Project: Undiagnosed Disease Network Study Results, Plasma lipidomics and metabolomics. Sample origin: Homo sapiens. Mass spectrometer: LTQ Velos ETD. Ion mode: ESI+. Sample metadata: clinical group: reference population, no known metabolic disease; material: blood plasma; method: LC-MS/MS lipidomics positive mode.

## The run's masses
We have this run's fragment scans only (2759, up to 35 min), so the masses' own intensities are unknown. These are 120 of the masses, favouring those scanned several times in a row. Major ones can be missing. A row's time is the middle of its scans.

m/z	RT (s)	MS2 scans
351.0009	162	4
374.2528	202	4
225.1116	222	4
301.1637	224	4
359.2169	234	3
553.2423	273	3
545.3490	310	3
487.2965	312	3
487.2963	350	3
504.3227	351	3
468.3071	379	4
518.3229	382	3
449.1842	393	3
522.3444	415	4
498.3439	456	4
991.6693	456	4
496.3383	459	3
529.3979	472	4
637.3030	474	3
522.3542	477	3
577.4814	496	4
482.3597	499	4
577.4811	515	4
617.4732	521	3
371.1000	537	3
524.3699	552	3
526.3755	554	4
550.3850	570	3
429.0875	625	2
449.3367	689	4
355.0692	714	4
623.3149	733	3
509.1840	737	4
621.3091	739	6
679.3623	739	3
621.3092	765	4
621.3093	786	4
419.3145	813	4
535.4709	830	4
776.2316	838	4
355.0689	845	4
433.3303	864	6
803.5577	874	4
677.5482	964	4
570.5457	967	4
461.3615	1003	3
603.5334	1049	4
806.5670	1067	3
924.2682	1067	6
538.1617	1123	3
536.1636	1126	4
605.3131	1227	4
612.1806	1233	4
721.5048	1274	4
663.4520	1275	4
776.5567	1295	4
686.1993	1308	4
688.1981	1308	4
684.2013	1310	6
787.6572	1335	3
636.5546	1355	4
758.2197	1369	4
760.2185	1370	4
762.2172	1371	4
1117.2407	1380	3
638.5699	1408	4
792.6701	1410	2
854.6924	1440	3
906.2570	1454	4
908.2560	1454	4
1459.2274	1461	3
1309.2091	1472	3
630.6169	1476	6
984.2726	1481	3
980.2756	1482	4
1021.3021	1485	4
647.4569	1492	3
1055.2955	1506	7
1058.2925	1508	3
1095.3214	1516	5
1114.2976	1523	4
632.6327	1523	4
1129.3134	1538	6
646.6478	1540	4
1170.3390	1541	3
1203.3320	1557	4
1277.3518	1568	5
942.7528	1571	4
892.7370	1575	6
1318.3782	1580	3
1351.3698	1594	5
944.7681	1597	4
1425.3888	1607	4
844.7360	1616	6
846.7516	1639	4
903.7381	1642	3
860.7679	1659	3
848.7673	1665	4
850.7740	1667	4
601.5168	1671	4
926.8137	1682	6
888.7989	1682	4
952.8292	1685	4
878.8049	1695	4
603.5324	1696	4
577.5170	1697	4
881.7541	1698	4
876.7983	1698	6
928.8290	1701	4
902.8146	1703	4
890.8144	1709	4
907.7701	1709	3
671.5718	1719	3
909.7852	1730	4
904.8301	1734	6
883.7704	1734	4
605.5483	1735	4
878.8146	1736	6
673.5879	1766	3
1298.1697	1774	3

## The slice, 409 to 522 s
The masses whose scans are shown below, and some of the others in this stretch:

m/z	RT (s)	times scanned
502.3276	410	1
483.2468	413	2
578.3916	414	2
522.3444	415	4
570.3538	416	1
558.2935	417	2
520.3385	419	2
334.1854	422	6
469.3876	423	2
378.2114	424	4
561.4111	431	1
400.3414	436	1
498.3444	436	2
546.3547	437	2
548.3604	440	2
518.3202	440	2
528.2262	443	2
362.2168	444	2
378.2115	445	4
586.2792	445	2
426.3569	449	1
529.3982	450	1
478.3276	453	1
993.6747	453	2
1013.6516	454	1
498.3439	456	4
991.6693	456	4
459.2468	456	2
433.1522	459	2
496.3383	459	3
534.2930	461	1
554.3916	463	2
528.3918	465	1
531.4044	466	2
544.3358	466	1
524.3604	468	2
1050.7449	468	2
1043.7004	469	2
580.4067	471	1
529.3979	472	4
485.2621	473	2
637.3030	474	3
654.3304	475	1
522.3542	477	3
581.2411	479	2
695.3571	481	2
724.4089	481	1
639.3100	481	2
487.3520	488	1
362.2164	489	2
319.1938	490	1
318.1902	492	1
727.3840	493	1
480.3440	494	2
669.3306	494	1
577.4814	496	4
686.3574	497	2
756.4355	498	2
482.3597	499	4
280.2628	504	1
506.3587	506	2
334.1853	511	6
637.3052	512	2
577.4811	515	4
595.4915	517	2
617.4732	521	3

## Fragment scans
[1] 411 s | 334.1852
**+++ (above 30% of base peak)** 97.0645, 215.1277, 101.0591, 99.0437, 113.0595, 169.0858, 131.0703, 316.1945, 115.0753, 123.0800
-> Ion C15H28NO7+, likely [M+NH4]+ of C15H24O7; structure open. This scan alone may not settle the call.
Peaks:
- 97.0645: C6H9O+
- 99.0437: C5H7O2+
- 101.0591: C5H9O2+
- 113.0595: C6H9O2+
- 115.0753: C6H11O2+
- 123.0800: C8H11O+
- 131.0703: C6H11O3+
- 169.0858: C9H13O3+
- 215.1277: C11H19O4+

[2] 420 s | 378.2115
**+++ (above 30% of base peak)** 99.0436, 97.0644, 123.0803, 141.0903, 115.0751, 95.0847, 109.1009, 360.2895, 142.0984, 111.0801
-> Tentative composition C17H32NO8+. This scan alone may not settle the call.
Peaks:
- 95.0847: C7H11+
- 97.0644: C6H9O+
- 99.0436: C5H7O2+
- 109.1009: C8H13+
- 111.0801: C7H11O+
- 115.0751: C6H11O2+
- 123.0803: C8H11O+
- 141.0903: C8H13O2+

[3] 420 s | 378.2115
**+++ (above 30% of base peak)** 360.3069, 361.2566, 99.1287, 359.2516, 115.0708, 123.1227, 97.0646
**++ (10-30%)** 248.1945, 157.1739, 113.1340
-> Tentative composition C17H32NO8+. This scan alone may not settle the call. Some main peaks are unassigned, so the spectrum may be mixed.

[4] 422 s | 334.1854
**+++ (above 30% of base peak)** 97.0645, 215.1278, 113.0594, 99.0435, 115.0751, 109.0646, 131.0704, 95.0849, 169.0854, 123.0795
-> Ion C15H28NO7+, likely [M+NH4]+ of C15H24O7; structure open. This scan alone may not settle the call.
Peaks:
- 95.0849: C7H11+
- 97.0645: C6H9O+
- 99.0435: C5H7O2+
- 109.0646: C7H9O+
- 113.0594: C6H9O2+
- 115.0751: C6H11O2+
- 123.0795: C8H11O+
- 131.0704: C6H11O3+
- 169.0854: C9H13O3+
- 215.1278: C11H19O4+

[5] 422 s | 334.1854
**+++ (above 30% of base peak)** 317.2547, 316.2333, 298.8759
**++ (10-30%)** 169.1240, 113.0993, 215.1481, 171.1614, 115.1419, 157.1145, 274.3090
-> Composition C15H28NO7+; not identified further. This scan alone may not settle the call.

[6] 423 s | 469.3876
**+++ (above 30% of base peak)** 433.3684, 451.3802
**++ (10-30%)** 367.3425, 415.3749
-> Tentative composition C28H53O5+. This scan alone may not settle the call.
Peaks:
- 433.3684: C28H49O3+

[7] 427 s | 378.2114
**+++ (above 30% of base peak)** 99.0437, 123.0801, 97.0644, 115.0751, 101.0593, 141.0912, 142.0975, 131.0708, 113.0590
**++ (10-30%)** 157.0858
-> Tentative composition C17H32NO8+. This scan alone may not settle the call.
Peaks:
- 97.0644: C6H9O+
- 99.0437: C5H7O2+
- 101.0593: C5H9O2+
- 113.0590: C6H9O2+
- 115.0751: C6H11O2+
- 123.0801: C8H11O+
- 131.0708: C6H11O3+
- 141.0912: C8H13O2+
- 157.0858: C8H13O3+

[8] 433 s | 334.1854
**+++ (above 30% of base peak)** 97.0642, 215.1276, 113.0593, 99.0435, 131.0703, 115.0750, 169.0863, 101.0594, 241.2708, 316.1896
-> Composition C15H28NO7+; not identified further. This scan alone may not settle the call.
Peaks:
- 97.0642: C6H9O+
- 99.0435: C5H7O2+
- 101.0594: C5H9O2+
- 113.0593: C6H9O2+
- 115.0750: C6H11O2+
- 131.0703: C6H11O3+
- 169.0863: C9H13O3+
- 215.1276: C11H19O4+

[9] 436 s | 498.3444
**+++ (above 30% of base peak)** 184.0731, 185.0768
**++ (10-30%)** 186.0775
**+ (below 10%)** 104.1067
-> Tentative composition C24H51NO7P+. What was isolated is the M+2 isotope of that ion.

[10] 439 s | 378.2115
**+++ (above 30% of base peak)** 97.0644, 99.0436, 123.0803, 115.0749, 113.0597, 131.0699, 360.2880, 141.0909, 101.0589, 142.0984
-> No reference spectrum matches. Tentative formulas, best first: C17H32NO8+ 0.63. If right, neutral C17H28O8, [M+NH4]+. Assuming C17H32NO8+: fragment formulas: 141.0909 C8H13O2+, 131.0699 C6H11O3+, 123.0803 C8H11O+, 115.0749 C6H11O2+, 113.0597 C6H9O2+, 101.0589 C5H9O2+, 99.0436 C5H7O2+, 97.0644 C6H9O+.

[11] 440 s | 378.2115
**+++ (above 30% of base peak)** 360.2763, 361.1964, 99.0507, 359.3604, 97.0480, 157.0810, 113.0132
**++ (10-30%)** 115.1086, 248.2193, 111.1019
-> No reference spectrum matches. Formula: undetermined.

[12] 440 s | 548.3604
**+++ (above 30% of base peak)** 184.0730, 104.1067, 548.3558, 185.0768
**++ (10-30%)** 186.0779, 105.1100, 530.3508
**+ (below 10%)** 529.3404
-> A weak lead: LPC 20:3, C28H52NO7P, [M+H]+. What was isolated is the M+2 isotope of that ion.

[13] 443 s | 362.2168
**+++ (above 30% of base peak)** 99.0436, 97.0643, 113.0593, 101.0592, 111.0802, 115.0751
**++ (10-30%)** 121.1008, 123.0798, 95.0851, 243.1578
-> Ion C17H32NO7+, likely [M+NH4]+ of C17H28O7; structure open.
Peaks:
- 95.0851: C7H11+
- 97.0643: C6H9O+
- 99.0436: C5H7O2+
- 101.0592: C5H9O2+
- 111.0802: C7H11O+
- 113.0593: C6H9O2+
- 115.0751: C6H11O2+
- 121.1008: C9H13+
- 123.0798: C8H11O+
- 243.1578: C13H23O4+

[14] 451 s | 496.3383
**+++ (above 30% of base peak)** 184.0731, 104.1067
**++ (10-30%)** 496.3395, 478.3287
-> lysophosphatidylcholine; LPC 16:0; C24H50NO7P; [M+H]+.
Peaks:
- 104.1067: C5H14NO+
- 184.0731: C5H15NO4P+
- 478.3287: C24H49NO6P+
- 496.3395: C24H51NO7P+ (precursor)

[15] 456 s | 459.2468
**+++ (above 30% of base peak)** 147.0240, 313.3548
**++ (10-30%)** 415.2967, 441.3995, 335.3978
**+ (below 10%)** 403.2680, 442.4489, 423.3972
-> Tentative composition C21H41NaO7P+. This scan alone may not settle the call.

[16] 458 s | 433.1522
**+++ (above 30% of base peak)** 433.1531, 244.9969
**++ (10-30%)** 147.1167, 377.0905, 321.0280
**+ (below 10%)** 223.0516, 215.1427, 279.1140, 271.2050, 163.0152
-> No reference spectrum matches. Tentative formulas, best first: C24H27NaO4P+ 0.14. Losses from the precursor: C4H8 to 377.0905. By mass alone: 147.1167 C11H15+.

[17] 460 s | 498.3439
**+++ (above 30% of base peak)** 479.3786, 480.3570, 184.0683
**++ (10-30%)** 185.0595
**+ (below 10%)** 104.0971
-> Tentative composition C24H51NO7P+. What was isolated is the M+2 isotope of that ion.

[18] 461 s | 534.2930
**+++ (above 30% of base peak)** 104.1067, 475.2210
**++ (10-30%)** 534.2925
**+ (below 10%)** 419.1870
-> Comes out with scan 14, and together they fit one molecule, C24H50NO7P, as [M+H]+ there and [M+K]+ here. A weak lead: LPC 16:0, C24H50NO7P, [M+K]+.
Peaks:
- 104.1067: C5H14NO+
- 475.2210: C21H41KO7P+
- 534.2925: C24H50KNO7P+ (precursor)

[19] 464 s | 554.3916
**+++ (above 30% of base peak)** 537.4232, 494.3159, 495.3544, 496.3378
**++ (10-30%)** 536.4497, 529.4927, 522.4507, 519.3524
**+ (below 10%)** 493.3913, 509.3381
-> Tentative composition C26H57N3O7P+. This scan alone may not settle the call.

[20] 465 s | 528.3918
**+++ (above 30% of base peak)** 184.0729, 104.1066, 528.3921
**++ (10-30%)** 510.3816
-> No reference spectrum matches. Formula: undetermined. Losses from the precursor: H2O to 510.3816. By mass alone: 104.1066 C5H14NO+. Commonly read as 104.1066 (choline), though other structures fit.

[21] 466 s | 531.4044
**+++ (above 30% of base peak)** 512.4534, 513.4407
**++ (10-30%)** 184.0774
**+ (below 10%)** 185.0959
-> Tentative composition C33H55O5+. This scan alone may not settle the call. Some main peaks are unassigned, so the spectrum may be mixed.

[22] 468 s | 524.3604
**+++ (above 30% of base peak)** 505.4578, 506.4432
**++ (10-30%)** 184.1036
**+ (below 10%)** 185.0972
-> Composition C26H53NO7P+; not identified further. What was isolated is the M+2 isotope of that ion.

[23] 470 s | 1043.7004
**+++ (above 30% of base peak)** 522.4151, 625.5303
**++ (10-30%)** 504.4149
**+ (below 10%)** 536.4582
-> Tentative composition C52H105N2O14P2+. This scan alone may not settle the call. Some main peaks are unassigned, so the spectrum may be mixed.

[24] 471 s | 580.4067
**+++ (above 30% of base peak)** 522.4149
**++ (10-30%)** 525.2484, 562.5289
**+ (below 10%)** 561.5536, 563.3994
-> Tentative composition C28H59N3O7P+. This scan alone may not settle the call.

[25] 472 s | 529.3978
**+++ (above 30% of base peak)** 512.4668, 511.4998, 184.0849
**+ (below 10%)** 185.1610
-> Tentative composition C32H53N2O4+. This scan alone may not settle the call. Some main peaks are unassigned, so the spectrum may be mixed.

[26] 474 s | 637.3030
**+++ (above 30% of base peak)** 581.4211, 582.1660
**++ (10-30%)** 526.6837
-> Tentative composition C33H51O8P2+. Another ion of the same compound would help confirm this. Some main peaks are unassigned, so the spectrum may be mixed.

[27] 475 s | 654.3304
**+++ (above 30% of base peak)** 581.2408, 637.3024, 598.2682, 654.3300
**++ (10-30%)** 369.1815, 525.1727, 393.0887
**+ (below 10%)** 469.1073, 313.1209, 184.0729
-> Tentative composition C33H54NO8P2+. This scan alone may not settle the call.
Peaks:
- 184.0729: C5H15NO4P+
- 313.1209: C22H17O2+
- 369.1815: C19H30O5P+
- 393.0887: C18H21NO5P2+•
- 581.2408: C29H43O8P2+
- 598.2682: C29H46NO8P2+
- 637.3024: C33H51O8P2+
- 654.3300: C33H54NO8P2+ (precursor)

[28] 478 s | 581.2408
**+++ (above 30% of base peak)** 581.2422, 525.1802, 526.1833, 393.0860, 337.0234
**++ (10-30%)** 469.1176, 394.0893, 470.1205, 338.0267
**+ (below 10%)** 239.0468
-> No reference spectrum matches. Formula: undetermined. Losses from the precursor: C4H8 to 525.1802.

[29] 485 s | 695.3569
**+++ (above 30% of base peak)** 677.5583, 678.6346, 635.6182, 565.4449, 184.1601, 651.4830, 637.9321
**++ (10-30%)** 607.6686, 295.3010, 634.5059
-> Tentative composition C35H57N2O8P2+. Another ion of the same compound would help confirm this. Some main peaks are unassigned, so the spectrum may be mixed.

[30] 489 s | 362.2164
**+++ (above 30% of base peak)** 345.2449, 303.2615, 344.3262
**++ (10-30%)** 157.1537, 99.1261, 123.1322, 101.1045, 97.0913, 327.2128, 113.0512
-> Composition C17H32NO7+; not identified further. This scan alone may not settle the call. Some main peaks are unassigned, so the spectrum may be mixed.

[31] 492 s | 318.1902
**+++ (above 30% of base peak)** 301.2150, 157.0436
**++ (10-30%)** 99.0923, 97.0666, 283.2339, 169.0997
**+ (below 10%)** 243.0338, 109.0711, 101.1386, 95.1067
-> Composition C15H28NO6+; not identified further. This scan alone may not settle the call. Some main peaks are unassigned, so the spectrum may be mixed.

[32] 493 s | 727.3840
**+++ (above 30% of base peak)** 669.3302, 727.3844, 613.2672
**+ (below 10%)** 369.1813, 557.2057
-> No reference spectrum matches. Tentative formulas, best first: C32H59N2O16+ 0.23.

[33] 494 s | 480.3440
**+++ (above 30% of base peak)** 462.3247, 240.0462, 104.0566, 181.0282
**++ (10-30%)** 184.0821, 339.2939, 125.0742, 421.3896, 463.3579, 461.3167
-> Tentative composition C24H51NO6P+. This scan alone may not settle the call.

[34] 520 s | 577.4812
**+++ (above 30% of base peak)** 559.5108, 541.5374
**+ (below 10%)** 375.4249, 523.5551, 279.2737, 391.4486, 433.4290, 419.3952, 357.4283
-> Composition C36H65O5+; not identified further. This scan alone may not settle the call. Some main peaks are unassigned, so the spectrum may be mixed.

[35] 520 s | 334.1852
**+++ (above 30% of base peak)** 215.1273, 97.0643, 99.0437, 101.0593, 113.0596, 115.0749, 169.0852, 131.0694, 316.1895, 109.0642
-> Tentative composition C15H28NO7+. The call may need more than this one scan.
Peaks:
- 97.0643: C6H9O+
- 99.0437: C5H7O2+
- 101.0593: C5H9O2+
- 109.0642: C7H9O+
- 113.0596: C6H9O2+
- 115.0749: C6H11O2+
- 131.0694: C6H11O3+
- 169.0852: C9H13O3+
- 215.1273: C11H19O4+

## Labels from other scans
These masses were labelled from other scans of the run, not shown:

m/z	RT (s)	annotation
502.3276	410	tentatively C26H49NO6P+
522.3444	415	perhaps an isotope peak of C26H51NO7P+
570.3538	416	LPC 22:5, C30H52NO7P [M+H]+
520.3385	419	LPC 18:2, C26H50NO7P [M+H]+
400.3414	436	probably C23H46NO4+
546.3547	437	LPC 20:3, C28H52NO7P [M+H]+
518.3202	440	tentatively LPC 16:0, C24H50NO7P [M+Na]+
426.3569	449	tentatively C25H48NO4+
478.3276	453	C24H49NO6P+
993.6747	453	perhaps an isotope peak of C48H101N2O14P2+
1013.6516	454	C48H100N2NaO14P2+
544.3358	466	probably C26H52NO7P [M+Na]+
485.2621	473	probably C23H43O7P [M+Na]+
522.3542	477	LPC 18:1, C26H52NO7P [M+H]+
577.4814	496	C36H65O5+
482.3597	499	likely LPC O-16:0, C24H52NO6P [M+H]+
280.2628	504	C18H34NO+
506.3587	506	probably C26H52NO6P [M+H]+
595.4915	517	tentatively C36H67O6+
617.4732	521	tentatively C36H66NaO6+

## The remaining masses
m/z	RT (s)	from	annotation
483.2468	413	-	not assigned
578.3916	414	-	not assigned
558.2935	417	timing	probably [M+K]+ of the molecule that gives 520.3385 (LPC 18:2)
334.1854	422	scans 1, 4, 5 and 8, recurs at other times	probably C15H24O7 [M+NH4]+ (perhaps background, or a peak's tail)
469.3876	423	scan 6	tentatively C28H53O5+
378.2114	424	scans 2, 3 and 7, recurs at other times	tentatively C17H32NO8+ (perhaps background, or a peak's tail)
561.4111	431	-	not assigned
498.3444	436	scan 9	perhaps an isotope peak of C24H51NO7P+
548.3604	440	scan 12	perhaps an isotope peak of C28H53NO7P+
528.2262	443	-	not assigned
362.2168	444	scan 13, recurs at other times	probably C17H28O7 [M+NH4]+ (perhaps background, or a peak's tail)
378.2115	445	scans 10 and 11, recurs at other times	not assigned (perhaps background, or a peak's tail)
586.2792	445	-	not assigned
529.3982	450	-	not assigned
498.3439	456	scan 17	perhaps an isotope peak of C24H51NO7P+
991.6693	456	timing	probably [2M+H]+ of the molecule that gives 496.3383 (LPC 16:0)
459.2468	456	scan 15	tentatively C21H41NaO7P+
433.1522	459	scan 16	not assigned
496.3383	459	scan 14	LPC 16:0, C24H50NO7P [M+H]+
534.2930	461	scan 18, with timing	probably [M+K]+ of the molecule that gives 496.3383 (LPC 16:0)
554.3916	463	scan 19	tentatively C26H57N3O7P+
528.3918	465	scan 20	not assigned
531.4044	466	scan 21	tentatively C33H55O5+ (the spectrum may be mixed)
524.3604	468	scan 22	perhaps an isotope peak of C26H53NO7P+
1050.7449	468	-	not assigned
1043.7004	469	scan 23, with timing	probably [2M+H]+ of the molecule that gives 544.3358 (C26H52NO7P)
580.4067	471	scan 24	tentatively C28H59N3O7P+
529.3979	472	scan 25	tentatively C32H53N2O4+ (the spectrum may be mixed)
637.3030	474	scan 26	tentatively C33H51O8P2+ (the spectrum may be mixed)
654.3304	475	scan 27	tentatively C33H54NO8P2+
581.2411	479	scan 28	not assigned
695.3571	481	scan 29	tentatively C35H57N2O8P2+ (the spectrum may be mixed)
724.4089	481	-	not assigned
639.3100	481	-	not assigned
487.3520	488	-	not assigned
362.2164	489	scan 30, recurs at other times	probably C17H32NO7+ (the spectrum may be mixed) (perhaps background, or a peak's tail)
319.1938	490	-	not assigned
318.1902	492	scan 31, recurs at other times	probably C15H28NO6+ (the spectrum may be mixed) (perhaps background, or a peak's tail)
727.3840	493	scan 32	not assigned
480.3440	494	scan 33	tentatively C24H51NO6P+
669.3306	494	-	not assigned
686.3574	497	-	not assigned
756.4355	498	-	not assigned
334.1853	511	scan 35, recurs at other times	tentatively C15H28NO7+ (perhaps background, or a peak's tail)
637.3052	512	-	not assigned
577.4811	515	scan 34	probably C36H65O5+ (the spectrum may be mixed)

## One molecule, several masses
- At 419 s, 2 masses probably come from one molecule, LPC 18:2 (C26H50NO7P): 520.3385 [M+H]+ and 558.2935 [M+K]+.
- At 459 s, 3 masses probably come from one molecule, LPC 16:0 (C24H50NO7P): 496.3383 [M+H]+, 534.2930 [M+K]+ and 991.6693 [2M+H]+.
- At 466 s, 2 masses probably come from one molecule, C26H52NO7P: 544.3358 [M+Na]+ and 1043.7004 [2M+H]+.